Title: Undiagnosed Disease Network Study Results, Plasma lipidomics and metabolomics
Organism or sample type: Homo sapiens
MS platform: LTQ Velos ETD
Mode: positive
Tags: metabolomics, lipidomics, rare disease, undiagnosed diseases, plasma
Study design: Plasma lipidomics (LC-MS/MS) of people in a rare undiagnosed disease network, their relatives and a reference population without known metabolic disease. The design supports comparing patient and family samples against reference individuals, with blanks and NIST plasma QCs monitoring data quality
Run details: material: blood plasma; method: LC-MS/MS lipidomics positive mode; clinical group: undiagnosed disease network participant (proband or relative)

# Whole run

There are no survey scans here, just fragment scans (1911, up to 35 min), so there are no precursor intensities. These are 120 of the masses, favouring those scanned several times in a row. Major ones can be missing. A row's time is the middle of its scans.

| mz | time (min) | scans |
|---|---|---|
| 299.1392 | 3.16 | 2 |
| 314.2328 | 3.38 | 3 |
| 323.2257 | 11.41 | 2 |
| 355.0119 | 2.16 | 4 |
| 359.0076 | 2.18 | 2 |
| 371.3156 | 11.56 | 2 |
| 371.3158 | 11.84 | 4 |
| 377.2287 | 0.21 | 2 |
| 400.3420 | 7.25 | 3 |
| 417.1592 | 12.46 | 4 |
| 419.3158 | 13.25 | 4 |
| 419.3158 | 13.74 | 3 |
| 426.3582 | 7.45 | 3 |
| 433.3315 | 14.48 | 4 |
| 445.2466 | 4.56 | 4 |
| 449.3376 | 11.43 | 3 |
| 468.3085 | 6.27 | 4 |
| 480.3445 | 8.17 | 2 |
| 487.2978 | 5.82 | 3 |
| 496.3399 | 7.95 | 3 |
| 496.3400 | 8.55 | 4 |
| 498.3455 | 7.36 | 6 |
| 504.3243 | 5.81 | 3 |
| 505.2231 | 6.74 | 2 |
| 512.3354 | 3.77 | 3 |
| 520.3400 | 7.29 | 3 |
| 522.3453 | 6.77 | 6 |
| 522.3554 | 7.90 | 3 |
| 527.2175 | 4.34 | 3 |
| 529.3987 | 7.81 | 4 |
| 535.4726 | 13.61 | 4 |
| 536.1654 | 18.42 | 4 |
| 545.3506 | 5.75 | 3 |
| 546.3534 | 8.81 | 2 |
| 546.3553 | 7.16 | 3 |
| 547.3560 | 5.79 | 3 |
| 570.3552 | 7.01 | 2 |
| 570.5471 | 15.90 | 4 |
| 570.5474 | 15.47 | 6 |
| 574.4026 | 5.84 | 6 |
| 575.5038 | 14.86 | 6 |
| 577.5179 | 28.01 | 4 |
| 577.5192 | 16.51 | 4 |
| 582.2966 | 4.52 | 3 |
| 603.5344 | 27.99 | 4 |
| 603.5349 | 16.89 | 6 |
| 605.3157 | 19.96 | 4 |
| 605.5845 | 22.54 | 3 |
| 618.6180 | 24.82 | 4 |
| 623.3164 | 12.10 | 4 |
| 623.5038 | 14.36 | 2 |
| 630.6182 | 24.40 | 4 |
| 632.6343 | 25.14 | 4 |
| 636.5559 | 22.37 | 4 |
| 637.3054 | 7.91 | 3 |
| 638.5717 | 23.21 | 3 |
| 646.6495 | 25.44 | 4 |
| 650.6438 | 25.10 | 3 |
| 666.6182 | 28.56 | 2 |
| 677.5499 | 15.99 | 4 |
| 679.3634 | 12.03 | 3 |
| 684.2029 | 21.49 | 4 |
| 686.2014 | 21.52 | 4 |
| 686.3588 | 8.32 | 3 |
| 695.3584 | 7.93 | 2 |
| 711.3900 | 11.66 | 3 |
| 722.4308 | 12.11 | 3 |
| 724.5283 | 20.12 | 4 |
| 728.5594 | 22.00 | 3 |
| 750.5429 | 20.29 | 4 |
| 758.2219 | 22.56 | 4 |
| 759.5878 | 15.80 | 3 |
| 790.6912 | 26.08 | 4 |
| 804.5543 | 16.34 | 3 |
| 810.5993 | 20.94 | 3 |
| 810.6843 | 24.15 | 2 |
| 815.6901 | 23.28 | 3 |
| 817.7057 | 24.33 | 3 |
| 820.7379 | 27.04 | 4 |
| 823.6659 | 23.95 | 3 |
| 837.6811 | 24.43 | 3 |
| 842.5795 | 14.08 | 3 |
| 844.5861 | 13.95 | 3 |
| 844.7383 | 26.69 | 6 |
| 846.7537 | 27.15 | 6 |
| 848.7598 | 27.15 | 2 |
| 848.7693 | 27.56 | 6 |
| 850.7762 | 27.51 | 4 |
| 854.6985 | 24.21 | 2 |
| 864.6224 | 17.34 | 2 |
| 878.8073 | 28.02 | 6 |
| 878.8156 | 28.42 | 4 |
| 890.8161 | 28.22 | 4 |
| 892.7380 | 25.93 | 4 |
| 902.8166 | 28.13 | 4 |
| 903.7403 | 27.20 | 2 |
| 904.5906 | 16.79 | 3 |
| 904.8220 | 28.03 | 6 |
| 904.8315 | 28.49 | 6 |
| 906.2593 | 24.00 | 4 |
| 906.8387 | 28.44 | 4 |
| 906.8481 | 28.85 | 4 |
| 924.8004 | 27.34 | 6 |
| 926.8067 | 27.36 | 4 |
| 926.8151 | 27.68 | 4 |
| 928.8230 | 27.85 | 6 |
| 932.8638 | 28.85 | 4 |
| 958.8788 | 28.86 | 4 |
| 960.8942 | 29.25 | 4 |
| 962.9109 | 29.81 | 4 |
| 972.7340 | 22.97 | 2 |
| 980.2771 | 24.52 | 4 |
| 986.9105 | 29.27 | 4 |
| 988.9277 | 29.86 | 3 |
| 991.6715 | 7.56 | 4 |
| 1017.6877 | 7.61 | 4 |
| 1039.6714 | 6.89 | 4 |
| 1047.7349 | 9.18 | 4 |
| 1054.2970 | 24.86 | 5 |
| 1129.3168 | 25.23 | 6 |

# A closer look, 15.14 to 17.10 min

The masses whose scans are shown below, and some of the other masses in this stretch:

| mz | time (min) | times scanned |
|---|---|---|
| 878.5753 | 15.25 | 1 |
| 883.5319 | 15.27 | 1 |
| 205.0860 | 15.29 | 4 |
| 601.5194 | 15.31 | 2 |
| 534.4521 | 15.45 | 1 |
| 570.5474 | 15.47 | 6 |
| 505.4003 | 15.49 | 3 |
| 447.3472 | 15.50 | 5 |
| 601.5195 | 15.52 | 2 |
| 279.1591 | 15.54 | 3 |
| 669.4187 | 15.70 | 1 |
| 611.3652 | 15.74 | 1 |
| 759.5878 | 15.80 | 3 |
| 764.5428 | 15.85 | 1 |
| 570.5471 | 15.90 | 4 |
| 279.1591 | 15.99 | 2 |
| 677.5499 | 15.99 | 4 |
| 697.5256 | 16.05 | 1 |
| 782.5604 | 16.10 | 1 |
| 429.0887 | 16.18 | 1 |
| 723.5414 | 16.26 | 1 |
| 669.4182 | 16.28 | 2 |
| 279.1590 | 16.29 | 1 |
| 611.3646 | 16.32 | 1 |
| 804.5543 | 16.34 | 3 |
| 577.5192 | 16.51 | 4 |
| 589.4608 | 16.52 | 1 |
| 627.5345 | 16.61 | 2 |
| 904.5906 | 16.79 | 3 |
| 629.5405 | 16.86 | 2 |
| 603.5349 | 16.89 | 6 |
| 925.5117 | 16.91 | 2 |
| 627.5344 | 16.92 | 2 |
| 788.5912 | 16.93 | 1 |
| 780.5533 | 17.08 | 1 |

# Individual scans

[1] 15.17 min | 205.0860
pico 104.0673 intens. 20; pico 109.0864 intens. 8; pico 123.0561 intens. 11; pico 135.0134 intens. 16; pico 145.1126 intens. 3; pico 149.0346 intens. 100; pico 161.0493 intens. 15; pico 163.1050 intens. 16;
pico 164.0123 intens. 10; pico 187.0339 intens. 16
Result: Best ion formula, uncertain: C12H13O3+. A better scan would help confirm this. Much of the strong signal is not assigned to this ion.

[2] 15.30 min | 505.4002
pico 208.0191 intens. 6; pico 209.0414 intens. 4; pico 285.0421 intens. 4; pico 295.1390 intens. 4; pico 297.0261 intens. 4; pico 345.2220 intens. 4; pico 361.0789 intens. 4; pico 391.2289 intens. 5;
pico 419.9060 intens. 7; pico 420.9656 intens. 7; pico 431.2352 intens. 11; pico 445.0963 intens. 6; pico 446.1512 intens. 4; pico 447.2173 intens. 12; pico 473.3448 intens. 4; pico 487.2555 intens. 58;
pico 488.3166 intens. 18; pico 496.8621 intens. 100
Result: Best ion formula, uncertain: C30H53N2O4+. A better scan would help confirm this. Much of the strong signal is not assigned to this ion.

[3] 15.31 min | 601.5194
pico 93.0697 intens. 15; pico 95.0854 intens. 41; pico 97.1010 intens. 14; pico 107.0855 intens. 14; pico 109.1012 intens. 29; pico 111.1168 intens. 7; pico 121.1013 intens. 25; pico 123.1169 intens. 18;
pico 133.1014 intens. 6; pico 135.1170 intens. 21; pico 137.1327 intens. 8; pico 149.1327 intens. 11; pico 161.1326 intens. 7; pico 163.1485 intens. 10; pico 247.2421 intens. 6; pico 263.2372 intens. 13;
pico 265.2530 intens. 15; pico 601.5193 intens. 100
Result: Ion C39H69O4+, likely [M+H-H2O]+ of C39H70O5; structure open. (p = 0.84).
Peak assignments: 93.0697 C7H9+ | 95.0854 C7H11+ | 97.1010 C7H13+ | 107.0855 C8H11+ | 109.1012 C8H13+ | 111.1168 C8H15+ | 121.1013 C9H13+ | 123.1169 C9H15+ | 133.1014 C10H13+ | 135.1170 C10H15+ | 137.1327 C10H17+ | 149.1327 C11H17+ | 161.1326 C12H17+ | 163.1485 C12H19+ | 247.2421 C18H31+ | 263.2372 C18H31O+ | 265.2530 C18H33O+ | 601.5193 C39H69O4+ precursor

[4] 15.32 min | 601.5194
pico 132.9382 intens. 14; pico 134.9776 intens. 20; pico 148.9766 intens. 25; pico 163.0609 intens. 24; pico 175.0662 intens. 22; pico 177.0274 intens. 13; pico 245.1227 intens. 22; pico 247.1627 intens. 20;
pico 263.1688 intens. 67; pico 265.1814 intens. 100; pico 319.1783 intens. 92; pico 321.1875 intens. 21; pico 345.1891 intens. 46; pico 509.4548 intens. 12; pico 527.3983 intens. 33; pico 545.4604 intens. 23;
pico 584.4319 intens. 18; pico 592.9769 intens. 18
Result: The ion is C39H69O4+. A better scan would help confirm this. Much of the strong signal is not assigned to this ion.

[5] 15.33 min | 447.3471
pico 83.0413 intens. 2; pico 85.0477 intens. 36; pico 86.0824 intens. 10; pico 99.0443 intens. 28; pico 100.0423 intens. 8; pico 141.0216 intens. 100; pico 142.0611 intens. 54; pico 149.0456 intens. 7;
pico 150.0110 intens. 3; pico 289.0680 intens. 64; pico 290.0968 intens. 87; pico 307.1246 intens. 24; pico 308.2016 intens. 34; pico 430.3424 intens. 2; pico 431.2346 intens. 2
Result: Best ion formula, uncertain: C28H47O4+. A better scan would help confirm this. Much of the strong signal is not assigned to this ion.

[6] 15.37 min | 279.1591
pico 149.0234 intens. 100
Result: Ion C16H23O4+, likely [M+H]+ of C16H22O4; structure open. (p = 0.77). Likely class: Benzene and substituted derivatives.
Candidates for C16H22O4 [M+H]+, with the chance of each: Dibutyl phthalate, CCCCOC(=O)c1ccccc1C(=O)OCCCC, p=0.27 | Diisobutyl phthalate, CC(C)COC(=O)c1ccccc1C(=O)OCC(C)C, p=0.06 | Octyl hydrogen phthalate, CCCCCCCCOC(=O)c1ccccc1C(=O)O, p=0.06 | none of these, p=0.61
Peak assignments: 149.0234 C8H5O3+ (loss of C8H18O)

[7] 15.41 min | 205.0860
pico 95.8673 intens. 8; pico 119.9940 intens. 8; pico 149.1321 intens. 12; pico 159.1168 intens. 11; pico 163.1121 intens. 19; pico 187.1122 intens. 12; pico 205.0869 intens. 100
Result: The ion is C12H13O3+. A better scan would help confirm this.

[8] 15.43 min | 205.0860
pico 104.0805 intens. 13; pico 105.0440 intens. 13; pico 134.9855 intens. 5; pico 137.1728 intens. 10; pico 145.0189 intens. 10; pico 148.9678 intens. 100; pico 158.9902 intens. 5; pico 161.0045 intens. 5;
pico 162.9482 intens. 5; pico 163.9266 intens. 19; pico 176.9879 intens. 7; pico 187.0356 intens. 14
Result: Best ion formula, uncertain: C12H13O3+. A better scan would help confirm this. Much of the strong signal is not assigned to this ion.

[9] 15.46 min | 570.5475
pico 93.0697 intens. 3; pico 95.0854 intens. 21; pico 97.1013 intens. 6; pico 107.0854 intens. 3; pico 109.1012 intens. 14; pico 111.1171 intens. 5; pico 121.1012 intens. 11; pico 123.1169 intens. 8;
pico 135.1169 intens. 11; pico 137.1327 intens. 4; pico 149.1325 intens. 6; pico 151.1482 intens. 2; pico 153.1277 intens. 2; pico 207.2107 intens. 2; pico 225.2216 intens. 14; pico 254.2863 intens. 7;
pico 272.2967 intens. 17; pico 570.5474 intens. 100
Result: By mass alone: 153.1277 C10H17O+, 151.1482 C11H19+, 149.1325 C11H17+, 137.1327 C10H17+, 135.1169 C10H15+, 123.1169 C9H15+, 121.1012 C9H13+, 111.1171 C8H15+, 109.1012 C8H13+, 107.0854 C8H11+, 97.1013 C7H13+, 95.0854 C7H11+, 93.0697 C7H9+.

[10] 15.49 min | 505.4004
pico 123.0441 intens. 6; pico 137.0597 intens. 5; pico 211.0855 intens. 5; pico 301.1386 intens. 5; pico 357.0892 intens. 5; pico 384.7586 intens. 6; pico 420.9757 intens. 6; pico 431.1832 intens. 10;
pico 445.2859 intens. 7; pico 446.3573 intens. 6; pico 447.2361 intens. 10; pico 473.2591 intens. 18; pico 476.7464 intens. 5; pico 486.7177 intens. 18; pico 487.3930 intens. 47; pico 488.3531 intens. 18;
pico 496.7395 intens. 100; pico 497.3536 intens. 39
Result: Best ion formula, uncertain: C30H53N2O4+. A better scan would help confirm this. Much of the strong signal is not assigned to this ion.

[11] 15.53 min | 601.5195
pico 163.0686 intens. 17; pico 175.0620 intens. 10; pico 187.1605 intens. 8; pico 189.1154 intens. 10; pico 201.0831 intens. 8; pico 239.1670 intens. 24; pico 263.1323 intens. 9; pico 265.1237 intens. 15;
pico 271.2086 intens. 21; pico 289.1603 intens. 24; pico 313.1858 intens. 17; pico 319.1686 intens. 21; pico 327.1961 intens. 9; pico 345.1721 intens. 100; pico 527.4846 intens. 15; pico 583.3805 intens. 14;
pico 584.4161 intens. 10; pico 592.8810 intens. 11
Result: The ion is C39H69O4+. A better scan would help confirm this. Much of the strong signal is not assigned to this ion.

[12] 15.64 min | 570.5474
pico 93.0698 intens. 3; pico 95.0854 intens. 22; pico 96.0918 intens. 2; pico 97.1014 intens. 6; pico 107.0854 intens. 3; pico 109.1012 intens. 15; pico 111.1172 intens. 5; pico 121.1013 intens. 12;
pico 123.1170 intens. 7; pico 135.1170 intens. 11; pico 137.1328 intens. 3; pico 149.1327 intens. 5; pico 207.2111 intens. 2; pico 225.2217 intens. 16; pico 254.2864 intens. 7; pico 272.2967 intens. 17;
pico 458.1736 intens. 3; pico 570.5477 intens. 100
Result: By mass alone: 149.1327 C11H17+, 137.1328 C10H17+, 135.1170 C10H15+, 123.1170 C9H15+, 121.1013 C9H13+, 111.1172 C8H15+, 109.1012 C8H13+, 107.0854 C8H11+, 97.1014 C7H13+, 95.0854 C7H11+, 93.0698 C7H9+.

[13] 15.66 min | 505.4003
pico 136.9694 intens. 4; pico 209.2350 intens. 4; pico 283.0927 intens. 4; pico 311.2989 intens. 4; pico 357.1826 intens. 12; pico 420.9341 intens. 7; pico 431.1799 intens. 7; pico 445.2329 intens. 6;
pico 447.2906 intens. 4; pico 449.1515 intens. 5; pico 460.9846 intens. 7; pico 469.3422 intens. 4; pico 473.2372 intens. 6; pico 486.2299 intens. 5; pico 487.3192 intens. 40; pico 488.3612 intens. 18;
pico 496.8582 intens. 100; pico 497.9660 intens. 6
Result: Best ion formula, uncertain: C30H53N2O4+. A better scan would help confirm this. Much of the strong signal is not assigned to this ion.

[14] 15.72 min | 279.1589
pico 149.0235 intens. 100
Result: Ion C16H23O4+, likely [M+H]+ of C16H22O4; structure open. (p = 0.77). Likely class: Benzene and substituted derivatives.
Candidates for C16H22O4 [M+H]+, with the chance of each: Dibutyl phthalate, CCCCOC(=O)c1ccccc1C(=O)OCCCC, p=0.27 | Diisobutyl phthalate, CC(C)COC(=O)c1ccccc1C(=O)OCC(C)C, p=0.07 | Octyl hydrogen phthalate, CCCCCCCCOC(=O)c1ccccc1C(=O)O, p=0.06 | none of these, p=0.60
Peak assignments: 149.0235 C8H5O3+ (loss of C8H18O)

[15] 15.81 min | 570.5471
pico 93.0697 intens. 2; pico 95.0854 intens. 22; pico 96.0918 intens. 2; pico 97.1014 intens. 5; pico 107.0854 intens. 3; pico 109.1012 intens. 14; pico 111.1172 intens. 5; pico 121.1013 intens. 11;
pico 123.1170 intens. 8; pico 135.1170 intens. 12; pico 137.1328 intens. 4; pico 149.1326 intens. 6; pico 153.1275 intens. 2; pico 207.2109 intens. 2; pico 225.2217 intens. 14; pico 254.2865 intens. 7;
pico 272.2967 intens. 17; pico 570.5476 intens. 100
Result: By mass alone: 153.1275 C10H17O+, 149.1326 C11H17+, 137.1328 C10H17+, 135.1170 C10H15+, 123.1170 C9H15+, 121.1013 C9H13+, 111.1172 C8H15+, 109.1012 C8H13+, 107.0854 C8H11+, 97.1014 C7H13+, 95.0854 C7H11+, 93.0697 C7H9+.

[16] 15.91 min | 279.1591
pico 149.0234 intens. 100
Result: Ion C16H23O4+, likely [M+H]+ of C16H22O4; structure open. (p = 0.88).
Candidates for C16H22O4 [M+H]+, with the chance of each: Dibutyl phthalate, CCCCOC(=O)c1ccccc1C(=O)OCCCC, p=0.32 | Octyl hydrogen phthalate, CCCCCCCCOC(=O)c1ccccc1C(=O)O, p=0.07 | Diisobutyl phthalate, CC(C)COC(=O)c1ccccc1C(=O)OCC(C)C, p=0.06 | none of these, p=0.55
Peak assignments: 149.0234 C8H5O3+ (loss of C8H18O)

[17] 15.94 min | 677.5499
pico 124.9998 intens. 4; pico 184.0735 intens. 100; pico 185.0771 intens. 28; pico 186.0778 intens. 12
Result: Best ion formula, uncertain: C37H76N2O6P+. What was isolated is the M+2 isotope of that ion. (p = 0.58)

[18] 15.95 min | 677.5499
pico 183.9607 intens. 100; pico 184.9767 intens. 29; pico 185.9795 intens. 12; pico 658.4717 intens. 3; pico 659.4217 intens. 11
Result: Reads as inorganic or metal-containing ion. (p = 0.80)

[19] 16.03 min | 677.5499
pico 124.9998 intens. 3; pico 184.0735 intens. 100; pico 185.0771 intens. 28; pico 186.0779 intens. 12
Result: Best ion formula, uncertain: C37H76N2O6P+. What was isolated is the M+2 isotope of that ion. (p = 0.57)

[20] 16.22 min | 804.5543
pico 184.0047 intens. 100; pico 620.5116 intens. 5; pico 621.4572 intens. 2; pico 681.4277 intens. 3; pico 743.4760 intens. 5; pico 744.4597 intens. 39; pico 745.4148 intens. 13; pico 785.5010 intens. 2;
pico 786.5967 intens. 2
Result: Best ion formula, uncertain: C46H79NO8P+. A better scan would help confirm this.

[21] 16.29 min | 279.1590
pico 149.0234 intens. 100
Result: Ion C16H23O4+, likely [M+H]+ of C16H22O4; structure open. (p = 0.77). Likely class: Benzene and substituted derivatives.
Candidates for C16H22O4 [M+H]+, with the chance of each: Dibutyl phthalate, CCCCOC(=O)c1ccccc1C(=O)OCCCC, p=0.27 | Diisobutyl phthalate, CC(C)COC(=O)c1ccccc1C(=O)OCC(C)C, p=0.07 | Octyl hydrogen phthalate, CCCCCCCCOC(=O)c1ccccc1C(=O)O, p=0.06 | none of these, p=0.60
Peak assignments: 149.0234 C8H5O3+ (loss of C8H18O)

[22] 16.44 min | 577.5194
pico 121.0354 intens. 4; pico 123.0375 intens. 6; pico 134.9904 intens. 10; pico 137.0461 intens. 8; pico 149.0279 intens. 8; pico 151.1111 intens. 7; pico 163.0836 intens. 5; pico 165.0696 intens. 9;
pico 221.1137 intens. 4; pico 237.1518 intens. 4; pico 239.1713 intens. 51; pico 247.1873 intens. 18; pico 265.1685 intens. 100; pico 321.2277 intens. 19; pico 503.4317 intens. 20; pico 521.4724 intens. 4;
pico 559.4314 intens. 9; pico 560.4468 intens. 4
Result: The ion is C37H69O4+. A better scan would help confirm this. Much of the strong signal is not assigned to this ion.

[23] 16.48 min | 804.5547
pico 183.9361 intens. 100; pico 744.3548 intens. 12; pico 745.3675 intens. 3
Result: Best ion formula, uncertain: C46H79NO8P+. A better scan would help confirm this. Much of the strong signal is not assigned to this ion.

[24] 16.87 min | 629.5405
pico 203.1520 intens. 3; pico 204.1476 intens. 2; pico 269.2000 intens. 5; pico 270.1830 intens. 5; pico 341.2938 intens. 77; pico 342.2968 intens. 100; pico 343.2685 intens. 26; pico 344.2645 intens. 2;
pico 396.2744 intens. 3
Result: Best ion formula, uncertain: C41H71O4+. What was isolated is the M+2 isotope of that ion.

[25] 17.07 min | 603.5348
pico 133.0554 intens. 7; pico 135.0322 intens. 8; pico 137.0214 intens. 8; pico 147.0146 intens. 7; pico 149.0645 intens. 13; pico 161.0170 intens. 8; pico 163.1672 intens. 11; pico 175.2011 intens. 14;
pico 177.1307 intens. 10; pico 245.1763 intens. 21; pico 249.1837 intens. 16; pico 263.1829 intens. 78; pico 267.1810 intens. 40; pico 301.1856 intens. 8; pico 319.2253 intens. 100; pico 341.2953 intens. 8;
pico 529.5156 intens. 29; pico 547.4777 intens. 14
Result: The ion is C39H71O4+. A better scan would help confirm this.

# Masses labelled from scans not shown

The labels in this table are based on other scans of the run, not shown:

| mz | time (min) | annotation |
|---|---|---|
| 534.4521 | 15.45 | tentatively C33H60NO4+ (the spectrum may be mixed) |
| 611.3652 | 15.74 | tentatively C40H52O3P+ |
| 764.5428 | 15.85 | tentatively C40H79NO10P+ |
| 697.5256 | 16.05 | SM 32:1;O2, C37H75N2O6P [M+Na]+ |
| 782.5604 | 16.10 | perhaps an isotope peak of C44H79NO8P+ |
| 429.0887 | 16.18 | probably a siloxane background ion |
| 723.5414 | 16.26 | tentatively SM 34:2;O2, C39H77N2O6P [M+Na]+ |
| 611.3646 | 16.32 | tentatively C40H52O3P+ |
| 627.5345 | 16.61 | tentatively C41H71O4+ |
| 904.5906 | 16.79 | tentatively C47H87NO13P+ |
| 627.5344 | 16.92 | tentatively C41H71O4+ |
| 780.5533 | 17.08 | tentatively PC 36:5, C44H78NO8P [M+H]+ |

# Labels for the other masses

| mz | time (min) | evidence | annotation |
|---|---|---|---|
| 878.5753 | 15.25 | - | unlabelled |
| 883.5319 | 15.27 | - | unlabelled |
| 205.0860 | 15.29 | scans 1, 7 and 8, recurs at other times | tentatively C12H13O3+ (the spectrum may be mixed) (perhaps background, or a peak's tail) |
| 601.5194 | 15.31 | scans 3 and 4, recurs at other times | probably C39H70O5 [M+H-H2O]+ (perhaps background, or a peak's tail) |
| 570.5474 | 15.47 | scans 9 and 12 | unlabelled |
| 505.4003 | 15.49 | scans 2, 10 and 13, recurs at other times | tentatively C30H53N2O4+ (the spectrum may be mixed) (perhaps background, or a peak's tail) |
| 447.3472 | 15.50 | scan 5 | tentatively C28H47O4+ (the spectrum may be mixed) |
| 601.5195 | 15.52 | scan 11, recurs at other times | probably C39H69O4+ (the spectrum may be mixed) (perhaps background, or a peak's tail) |
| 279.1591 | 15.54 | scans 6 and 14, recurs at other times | probably C16H22O4 [M+H]+ (perhaps background, or a peak's tail) |
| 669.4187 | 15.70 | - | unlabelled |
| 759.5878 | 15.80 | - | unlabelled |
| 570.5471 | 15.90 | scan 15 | unlabelled |
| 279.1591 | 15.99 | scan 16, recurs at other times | probably C16H22O4 [M+H]+ (perhaps background, or a peak's tail) |
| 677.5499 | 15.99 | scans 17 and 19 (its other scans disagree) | perhaps an isotope peak of C37H76N2O6P+ |
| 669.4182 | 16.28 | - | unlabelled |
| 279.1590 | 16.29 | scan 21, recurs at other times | probably C16H22O4 [M+H]+ (perhaps background, or a peak's tail) |
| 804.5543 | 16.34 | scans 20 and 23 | tentatively C46H79NO8P+ |
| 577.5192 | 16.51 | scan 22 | probably C37H69O4+ (the spectrum may be mixed) |
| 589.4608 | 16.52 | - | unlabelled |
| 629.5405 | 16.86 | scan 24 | perhaps an isotope peak of C41H71O4+ |
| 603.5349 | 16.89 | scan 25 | probably C39H71O4+ |
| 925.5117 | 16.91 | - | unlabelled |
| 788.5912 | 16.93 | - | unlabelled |